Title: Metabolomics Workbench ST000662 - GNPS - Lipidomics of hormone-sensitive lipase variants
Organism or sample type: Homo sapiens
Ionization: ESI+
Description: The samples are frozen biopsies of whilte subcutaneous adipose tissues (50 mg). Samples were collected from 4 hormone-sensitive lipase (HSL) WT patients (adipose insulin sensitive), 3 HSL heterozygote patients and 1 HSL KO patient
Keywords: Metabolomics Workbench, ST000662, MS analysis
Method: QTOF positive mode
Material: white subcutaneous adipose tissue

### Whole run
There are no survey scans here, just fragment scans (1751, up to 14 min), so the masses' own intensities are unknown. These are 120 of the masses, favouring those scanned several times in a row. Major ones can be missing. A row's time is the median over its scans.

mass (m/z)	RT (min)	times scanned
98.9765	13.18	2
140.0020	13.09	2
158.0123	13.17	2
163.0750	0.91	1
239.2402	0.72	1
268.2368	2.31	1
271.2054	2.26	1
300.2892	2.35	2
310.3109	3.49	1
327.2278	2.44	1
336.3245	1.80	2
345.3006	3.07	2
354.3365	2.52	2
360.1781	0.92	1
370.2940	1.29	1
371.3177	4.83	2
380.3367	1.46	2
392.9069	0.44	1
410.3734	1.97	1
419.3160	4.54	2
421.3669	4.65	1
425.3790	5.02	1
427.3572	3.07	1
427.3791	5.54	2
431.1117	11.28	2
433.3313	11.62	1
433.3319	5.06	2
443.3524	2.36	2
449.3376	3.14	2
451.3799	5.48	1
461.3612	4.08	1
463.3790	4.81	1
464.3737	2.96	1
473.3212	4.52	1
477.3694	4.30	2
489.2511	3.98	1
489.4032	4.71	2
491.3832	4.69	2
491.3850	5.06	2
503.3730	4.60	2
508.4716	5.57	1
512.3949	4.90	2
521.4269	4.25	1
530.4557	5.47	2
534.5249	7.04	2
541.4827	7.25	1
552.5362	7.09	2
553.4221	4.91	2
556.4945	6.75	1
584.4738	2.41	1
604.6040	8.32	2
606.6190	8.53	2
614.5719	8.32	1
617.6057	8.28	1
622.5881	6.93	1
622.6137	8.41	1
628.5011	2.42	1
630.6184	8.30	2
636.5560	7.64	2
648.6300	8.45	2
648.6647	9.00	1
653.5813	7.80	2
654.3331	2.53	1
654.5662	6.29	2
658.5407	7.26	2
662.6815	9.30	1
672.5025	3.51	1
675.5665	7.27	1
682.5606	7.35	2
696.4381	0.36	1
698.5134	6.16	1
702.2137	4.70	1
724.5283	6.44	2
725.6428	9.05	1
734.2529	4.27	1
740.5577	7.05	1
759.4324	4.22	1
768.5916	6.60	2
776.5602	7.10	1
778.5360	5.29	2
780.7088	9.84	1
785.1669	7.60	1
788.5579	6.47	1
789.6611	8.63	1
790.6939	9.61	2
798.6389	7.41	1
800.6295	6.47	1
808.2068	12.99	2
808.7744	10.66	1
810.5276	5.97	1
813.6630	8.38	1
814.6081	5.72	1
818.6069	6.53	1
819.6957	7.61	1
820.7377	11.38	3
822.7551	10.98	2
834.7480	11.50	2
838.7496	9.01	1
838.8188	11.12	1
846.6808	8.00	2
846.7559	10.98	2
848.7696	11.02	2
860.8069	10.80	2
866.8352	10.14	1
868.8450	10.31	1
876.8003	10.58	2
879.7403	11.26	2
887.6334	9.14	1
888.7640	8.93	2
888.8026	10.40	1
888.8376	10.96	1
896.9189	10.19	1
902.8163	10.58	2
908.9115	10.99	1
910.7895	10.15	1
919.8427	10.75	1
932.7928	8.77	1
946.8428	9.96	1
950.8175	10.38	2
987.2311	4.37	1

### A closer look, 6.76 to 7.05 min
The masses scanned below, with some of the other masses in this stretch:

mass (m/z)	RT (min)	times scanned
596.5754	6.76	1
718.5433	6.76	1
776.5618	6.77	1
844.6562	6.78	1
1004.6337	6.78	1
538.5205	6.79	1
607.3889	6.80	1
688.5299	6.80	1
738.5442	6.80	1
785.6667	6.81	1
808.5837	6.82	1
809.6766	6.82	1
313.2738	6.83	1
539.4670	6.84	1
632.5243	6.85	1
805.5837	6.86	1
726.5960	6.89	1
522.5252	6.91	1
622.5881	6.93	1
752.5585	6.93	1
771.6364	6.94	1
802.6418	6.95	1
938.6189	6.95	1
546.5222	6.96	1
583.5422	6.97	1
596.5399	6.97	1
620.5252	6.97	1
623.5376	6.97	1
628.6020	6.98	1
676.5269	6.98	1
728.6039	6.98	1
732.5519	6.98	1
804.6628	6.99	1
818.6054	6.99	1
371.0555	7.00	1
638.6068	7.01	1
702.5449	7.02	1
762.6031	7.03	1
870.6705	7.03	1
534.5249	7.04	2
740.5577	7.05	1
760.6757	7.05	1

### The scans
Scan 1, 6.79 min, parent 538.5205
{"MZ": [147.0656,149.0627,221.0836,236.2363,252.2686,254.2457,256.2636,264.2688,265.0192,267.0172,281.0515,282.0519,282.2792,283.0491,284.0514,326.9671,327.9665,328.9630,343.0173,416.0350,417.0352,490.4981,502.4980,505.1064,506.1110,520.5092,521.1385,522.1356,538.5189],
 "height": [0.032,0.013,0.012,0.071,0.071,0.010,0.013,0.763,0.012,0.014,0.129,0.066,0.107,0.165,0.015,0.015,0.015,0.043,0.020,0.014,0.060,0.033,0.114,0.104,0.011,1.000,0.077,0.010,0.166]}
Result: ceramide; Cer 18:1;O2/16:0; C34H67NO3; [M+H]+.
Assigned peaks:
  236.2363: C16H30N+
  252.2686: C17H34N+
  264.2688: C18H34N+
  282.2792: C18H36NO+
  502.4980: C34H64NO+
  520.5092: C34H66NO2+
  538.5189: precursor

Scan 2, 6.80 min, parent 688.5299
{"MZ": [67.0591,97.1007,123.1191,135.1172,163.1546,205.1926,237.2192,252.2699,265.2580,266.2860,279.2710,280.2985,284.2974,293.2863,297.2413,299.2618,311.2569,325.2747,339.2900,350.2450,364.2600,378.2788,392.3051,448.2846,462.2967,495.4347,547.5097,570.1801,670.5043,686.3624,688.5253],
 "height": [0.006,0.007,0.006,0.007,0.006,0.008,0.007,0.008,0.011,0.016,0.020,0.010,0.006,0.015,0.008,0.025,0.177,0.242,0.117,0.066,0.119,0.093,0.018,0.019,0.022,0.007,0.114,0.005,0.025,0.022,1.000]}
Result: C38H75NO7P+; most likely C38H74NO7P as [M+H]+. No structure assigned. Class: Glycerophospholipids.
Assigned peaks:
  266.2860: C18H36N+
  279.2710: C19H35O+
  293.2863: C20H37O+
  299.2618: C21H33N+•
  311.2569: C19H35O3+
  325.2747: C20H37O3+
  339.2900: C21H39O3+
  350.2450: C17H37NO4P+
  364.2600: C18H39NO4P+
  448.2846: C22H43NO6P+
  462.2967: C23H45NO6P+
  547.5097: C36H67O3+
  688.5253: precursor

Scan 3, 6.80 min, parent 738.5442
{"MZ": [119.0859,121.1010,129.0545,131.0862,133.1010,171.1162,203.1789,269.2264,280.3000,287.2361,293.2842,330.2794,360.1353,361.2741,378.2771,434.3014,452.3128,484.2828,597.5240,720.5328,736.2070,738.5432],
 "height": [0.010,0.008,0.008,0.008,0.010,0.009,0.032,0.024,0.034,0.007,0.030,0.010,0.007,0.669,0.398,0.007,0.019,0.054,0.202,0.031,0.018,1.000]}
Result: C42H77NO7P+; most likely C42H76NO7P as [M+H]+. No structure assigned. Class: Glycerophospholipids.
Assigned peaks:
  203.1789: C15H23+
  280.3000: C19H38N+
  293.2842: C20H37O+
  361.2741: C23H37O3+
  378.2771: C19H41NO4P+
  484.2828: C25H43NO6P+
  597.5240: C40H69O3+
  720.5328: C42H75NO6P+
  738.5432: precursor

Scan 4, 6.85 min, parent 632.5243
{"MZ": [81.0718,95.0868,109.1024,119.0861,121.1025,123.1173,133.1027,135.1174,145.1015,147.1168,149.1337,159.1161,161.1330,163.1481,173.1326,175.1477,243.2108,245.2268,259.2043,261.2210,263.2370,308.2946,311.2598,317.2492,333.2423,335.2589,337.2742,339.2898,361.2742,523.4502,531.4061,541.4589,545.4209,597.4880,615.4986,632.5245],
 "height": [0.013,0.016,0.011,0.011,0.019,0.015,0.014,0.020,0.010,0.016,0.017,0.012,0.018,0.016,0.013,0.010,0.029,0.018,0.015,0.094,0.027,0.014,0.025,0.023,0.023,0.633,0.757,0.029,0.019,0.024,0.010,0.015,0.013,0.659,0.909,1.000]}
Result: Level 3: DG 18:2_18:3 | C39H66O5 | [M+NH4]+.
Assigned peaks:
  261.2210: C18H29O+
  335.2589: C21H35O3+
  337.2742: C21H37O3+
  597.4880: C39H65O4+
  615.4986: C39H67O5+
  632.5245: precursor

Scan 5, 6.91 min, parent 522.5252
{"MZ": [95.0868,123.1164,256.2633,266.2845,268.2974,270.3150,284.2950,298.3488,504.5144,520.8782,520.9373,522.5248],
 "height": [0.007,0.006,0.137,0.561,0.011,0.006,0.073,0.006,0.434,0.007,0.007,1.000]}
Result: Ion formula C34H68NO2+; adduct and structure open.
Assigned peaks:
  256.2633: C16H34NO+
  266.2845: C18H36N+
  284.2950: C18H38NO+
  504.5144: C34H66NO+
  522.5248: precursor

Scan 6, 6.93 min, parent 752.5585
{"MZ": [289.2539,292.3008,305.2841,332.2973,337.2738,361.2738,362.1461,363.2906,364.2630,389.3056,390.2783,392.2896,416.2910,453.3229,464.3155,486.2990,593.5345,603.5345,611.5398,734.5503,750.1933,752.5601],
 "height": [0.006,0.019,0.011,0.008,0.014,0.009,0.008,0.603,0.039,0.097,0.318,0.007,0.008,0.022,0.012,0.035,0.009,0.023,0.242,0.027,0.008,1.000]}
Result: C43H79NO7P+; most likely C43H78NO7P as [M+H]+. No structure assigned. Class: Glycerophospholipids.
Assigned peaks:
  363.2906: C23H39O3+
  389.3056: C25H41O3+
  486.2990: C25H45NO6P+
  611.5398: C41H71O3+
  734.5503: C43H77NO6P+
  752.5601: precursor

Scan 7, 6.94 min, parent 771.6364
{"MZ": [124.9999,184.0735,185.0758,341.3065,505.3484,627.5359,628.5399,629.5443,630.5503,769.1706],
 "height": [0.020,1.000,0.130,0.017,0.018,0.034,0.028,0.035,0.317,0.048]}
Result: Fragments are those of a sphingomyelin. Mass fits SM 39:2;O2, C44H87N2O6P, as [M+H]+.
Assigned peaks:
  184.0735: C5H15NO4P+

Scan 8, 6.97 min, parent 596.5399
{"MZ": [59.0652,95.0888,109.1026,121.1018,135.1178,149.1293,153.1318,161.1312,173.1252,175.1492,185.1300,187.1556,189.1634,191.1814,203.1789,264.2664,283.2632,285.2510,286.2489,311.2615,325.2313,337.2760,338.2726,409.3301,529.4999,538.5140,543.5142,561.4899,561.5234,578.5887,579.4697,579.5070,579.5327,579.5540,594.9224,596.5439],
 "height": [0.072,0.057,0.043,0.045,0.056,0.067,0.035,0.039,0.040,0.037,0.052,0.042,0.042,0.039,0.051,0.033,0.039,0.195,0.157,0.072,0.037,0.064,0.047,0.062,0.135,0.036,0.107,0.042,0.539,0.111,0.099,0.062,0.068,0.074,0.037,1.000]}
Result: Tentative composition C40H70NO2+.

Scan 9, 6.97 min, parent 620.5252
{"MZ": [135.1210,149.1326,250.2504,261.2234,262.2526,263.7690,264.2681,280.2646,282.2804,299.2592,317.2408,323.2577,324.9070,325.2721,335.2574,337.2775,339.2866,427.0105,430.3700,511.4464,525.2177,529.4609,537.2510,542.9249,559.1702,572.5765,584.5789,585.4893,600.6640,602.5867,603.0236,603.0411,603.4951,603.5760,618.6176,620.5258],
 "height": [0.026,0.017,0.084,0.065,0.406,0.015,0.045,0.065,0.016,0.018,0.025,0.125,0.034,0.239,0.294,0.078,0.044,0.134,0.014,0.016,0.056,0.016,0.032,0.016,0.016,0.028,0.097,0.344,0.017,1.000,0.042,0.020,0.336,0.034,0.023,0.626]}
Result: Tentative composition C38H70NO5+.

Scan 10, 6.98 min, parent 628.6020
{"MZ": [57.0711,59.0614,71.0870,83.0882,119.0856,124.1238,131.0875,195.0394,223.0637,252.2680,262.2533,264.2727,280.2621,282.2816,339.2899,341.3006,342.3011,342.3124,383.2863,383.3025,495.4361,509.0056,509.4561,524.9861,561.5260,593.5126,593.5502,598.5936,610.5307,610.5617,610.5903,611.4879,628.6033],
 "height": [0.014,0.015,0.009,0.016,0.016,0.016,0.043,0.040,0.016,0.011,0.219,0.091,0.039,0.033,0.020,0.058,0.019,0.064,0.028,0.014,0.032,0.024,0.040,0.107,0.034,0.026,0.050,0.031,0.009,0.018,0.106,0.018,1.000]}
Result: Losses from the precursor: H2O to 610.5903, CH2O to 598.5936. Low-mass fragments fit 119.0856 C9H11+, 59.0614 C2H7N2+, 57.0711 C4H9+.

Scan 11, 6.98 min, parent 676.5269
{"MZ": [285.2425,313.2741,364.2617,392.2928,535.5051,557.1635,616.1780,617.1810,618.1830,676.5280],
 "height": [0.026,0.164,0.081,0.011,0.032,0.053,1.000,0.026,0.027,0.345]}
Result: Ion formula C37H75NO7P+; adduct and structure open. Much of the strong signal is not assigned to this ion.

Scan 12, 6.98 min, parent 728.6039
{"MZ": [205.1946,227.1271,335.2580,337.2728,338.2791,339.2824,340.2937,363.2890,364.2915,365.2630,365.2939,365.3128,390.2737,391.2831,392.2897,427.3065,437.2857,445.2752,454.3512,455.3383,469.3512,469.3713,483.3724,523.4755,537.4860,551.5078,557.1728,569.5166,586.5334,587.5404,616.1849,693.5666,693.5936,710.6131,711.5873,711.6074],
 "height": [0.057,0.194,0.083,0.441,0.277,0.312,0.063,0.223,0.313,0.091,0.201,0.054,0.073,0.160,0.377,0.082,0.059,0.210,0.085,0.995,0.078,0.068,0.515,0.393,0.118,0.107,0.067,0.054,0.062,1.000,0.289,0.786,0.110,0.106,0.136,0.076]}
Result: Tentative composition C42H82NO8+.
Assigned peaks:
  205.1946: C15H25+
  227.1271: C12H19O4+
  335.2580: C21H35O3+
  337.2728: C21H37O3+
  363.2890: C23H39O3+
  365.2939: C22H39NO3+•
  391.2831: C24H39O4+
  427.3065: C24H43O6+
  454.3512: C26H48NO5+
  455.3383: C26H47O6+
  469.3512: C27H49O6+
  483.3724: C28H51O6+
  523.4755: C33H63O4+
  537.4860: C34H65O4+
  551.5078: C35H67O4+
  569.5166: C35H69O5+
  587.5404: C39H71O3+
  693.5666: C42H77O7+
  693.5936: C42H79NO6+•

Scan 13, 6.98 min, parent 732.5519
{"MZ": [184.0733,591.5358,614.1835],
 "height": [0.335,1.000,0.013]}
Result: Ion formula C40H79NO8P+; adduct and structure open. Class: Glycerophospholipids.
Assigned peaks:
  184.0733: C5H15NO4P+
  591.5358: C38H71O4+

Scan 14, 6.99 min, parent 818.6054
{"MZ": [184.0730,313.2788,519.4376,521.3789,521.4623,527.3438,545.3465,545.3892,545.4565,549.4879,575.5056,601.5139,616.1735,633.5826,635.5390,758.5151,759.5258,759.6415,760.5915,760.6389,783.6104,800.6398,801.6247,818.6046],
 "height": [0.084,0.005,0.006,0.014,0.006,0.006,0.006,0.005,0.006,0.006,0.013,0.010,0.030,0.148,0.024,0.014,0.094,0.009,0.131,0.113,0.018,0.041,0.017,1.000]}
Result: ether phosphatidylcholine; PC O-40:7; C48H84NO7P; [M+H]+.
Assigned peaks:
  184.0730: C5H15NO4P+
  521.3789: C31H54O4P+
  545.4565: C35H61O4+
  549.4879: C35H65O4+
  575.5056: C37H67O4+
  633.5826: C41H77O4+
  818.6046: precursor

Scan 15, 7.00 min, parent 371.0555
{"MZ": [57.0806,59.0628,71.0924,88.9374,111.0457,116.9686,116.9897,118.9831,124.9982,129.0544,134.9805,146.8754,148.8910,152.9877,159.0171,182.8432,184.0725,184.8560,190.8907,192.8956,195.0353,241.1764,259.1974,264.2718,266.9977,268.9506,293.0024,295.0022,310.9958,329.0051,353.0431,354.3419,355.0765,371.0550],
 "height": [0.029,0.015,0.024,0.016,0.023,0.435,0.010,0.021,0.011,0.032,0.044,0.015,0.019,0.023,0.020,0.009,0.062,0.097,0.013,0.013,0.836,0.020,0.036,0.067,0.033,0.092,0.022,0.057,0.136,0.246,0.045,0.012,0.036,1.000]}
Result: Reads as metal adduct ion.

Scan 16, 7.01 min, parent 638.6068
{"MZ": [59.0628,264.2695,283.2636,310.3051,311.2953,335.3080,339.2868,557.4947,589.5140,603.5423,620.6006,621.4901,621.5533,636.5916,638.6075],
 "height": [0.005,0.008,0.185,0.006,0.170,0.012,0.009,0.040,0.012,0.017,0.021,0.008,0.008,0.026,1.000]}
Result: Tentative composition C40H80NO4+. This scan alone may not settle the call.
Assigned peaks:
  264.2695: C18H34N+
  283.2636: C18H35O2+
  311.2953: C20H39O2+
  620.6006: C40H78NO3+
  638.6075: precursor

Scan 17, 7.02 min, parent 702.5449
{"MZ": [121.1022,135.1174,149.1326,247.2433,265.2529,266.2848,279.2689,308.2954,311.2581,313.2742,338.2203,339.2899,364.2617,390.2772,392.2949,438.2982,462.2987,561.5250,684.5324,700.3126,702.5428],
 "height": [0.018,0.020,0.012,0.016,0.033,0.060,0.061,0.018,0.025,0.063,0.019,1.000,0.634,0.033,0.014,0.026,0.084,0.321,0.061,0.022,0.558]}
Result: C39H77NO7P+; most likely C39H76NO7P as [M+H]+. No structure assigned. Class: Glycerophospholipids.
Assigned peaks:
  266.2848: C18H36N+
  279.2689: C19H35O+
  313.2742: C19H37O3+
  339.2899: C21H39O3+
  462.2987: C23H45NO6P+
  561.5250: C37H69O3+
  684.5324: C39H75NO6P+
  702.5428: precursor

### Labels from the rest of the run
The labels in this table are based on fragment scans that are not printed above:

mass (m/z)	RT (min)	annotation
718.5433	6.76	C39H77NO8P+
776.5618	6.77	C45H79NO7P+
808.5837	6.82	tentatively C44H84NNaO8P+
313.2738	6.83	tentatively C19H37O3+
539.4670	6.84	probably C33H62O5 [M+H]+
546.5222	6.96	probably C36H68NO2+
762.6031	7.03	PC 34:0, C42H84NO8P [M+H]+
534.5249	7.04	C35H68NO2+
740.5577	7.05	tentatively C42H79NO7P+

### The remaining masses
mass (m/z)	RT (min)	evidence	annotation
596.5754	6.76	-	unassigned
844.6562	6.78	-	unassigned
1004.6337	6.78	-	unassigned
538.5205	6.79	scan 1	Cer 18:1;O2/16:0, C34H67NO3 [M+H]+
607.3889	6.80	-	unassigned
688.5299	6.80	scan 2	probably C38H74NO7P [M+H]+
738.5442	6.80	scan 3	probably C42H76NO7P [M+H]+
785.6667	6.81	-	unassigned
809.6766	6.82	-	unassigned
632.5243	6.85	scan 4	DG 18:2_18:3, C39H66O5 [M+NH4]+
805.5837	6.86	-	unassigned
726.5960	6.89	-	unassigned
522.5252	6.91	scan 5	C34H68NO2+
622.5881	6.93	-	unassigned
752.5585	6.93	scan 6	probably C43H78NO7P [M+H]+
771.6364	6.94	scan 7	SM 39:2;O2, C44H87N2O6P [M+H]+
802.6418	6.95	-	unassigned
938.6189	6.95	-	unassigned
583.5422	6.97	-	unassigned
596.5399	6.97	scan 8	tentatively C40H70NO2+
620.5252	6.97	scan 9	tentatively C38H70NO5+
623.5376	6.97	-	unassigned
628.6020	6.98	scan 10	unassigned
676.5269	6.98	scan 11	probably C37H75NO7P+ (the spectrum may be mixed)
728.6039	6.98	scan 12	tentatively C42H82NO8+
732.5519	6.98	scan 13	C40H79NO8P+
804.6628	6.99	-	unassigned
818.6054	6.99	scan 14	PC O-40:7, C48H84NO7P [M+H]+
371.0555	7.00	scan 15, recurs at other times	probably a metal adduct ion (perhaps background, or a peak's tail)
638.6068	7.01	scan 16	tentatively C40H80NO4+
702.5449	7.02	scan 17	probably C39H76NO7P [M+H]+
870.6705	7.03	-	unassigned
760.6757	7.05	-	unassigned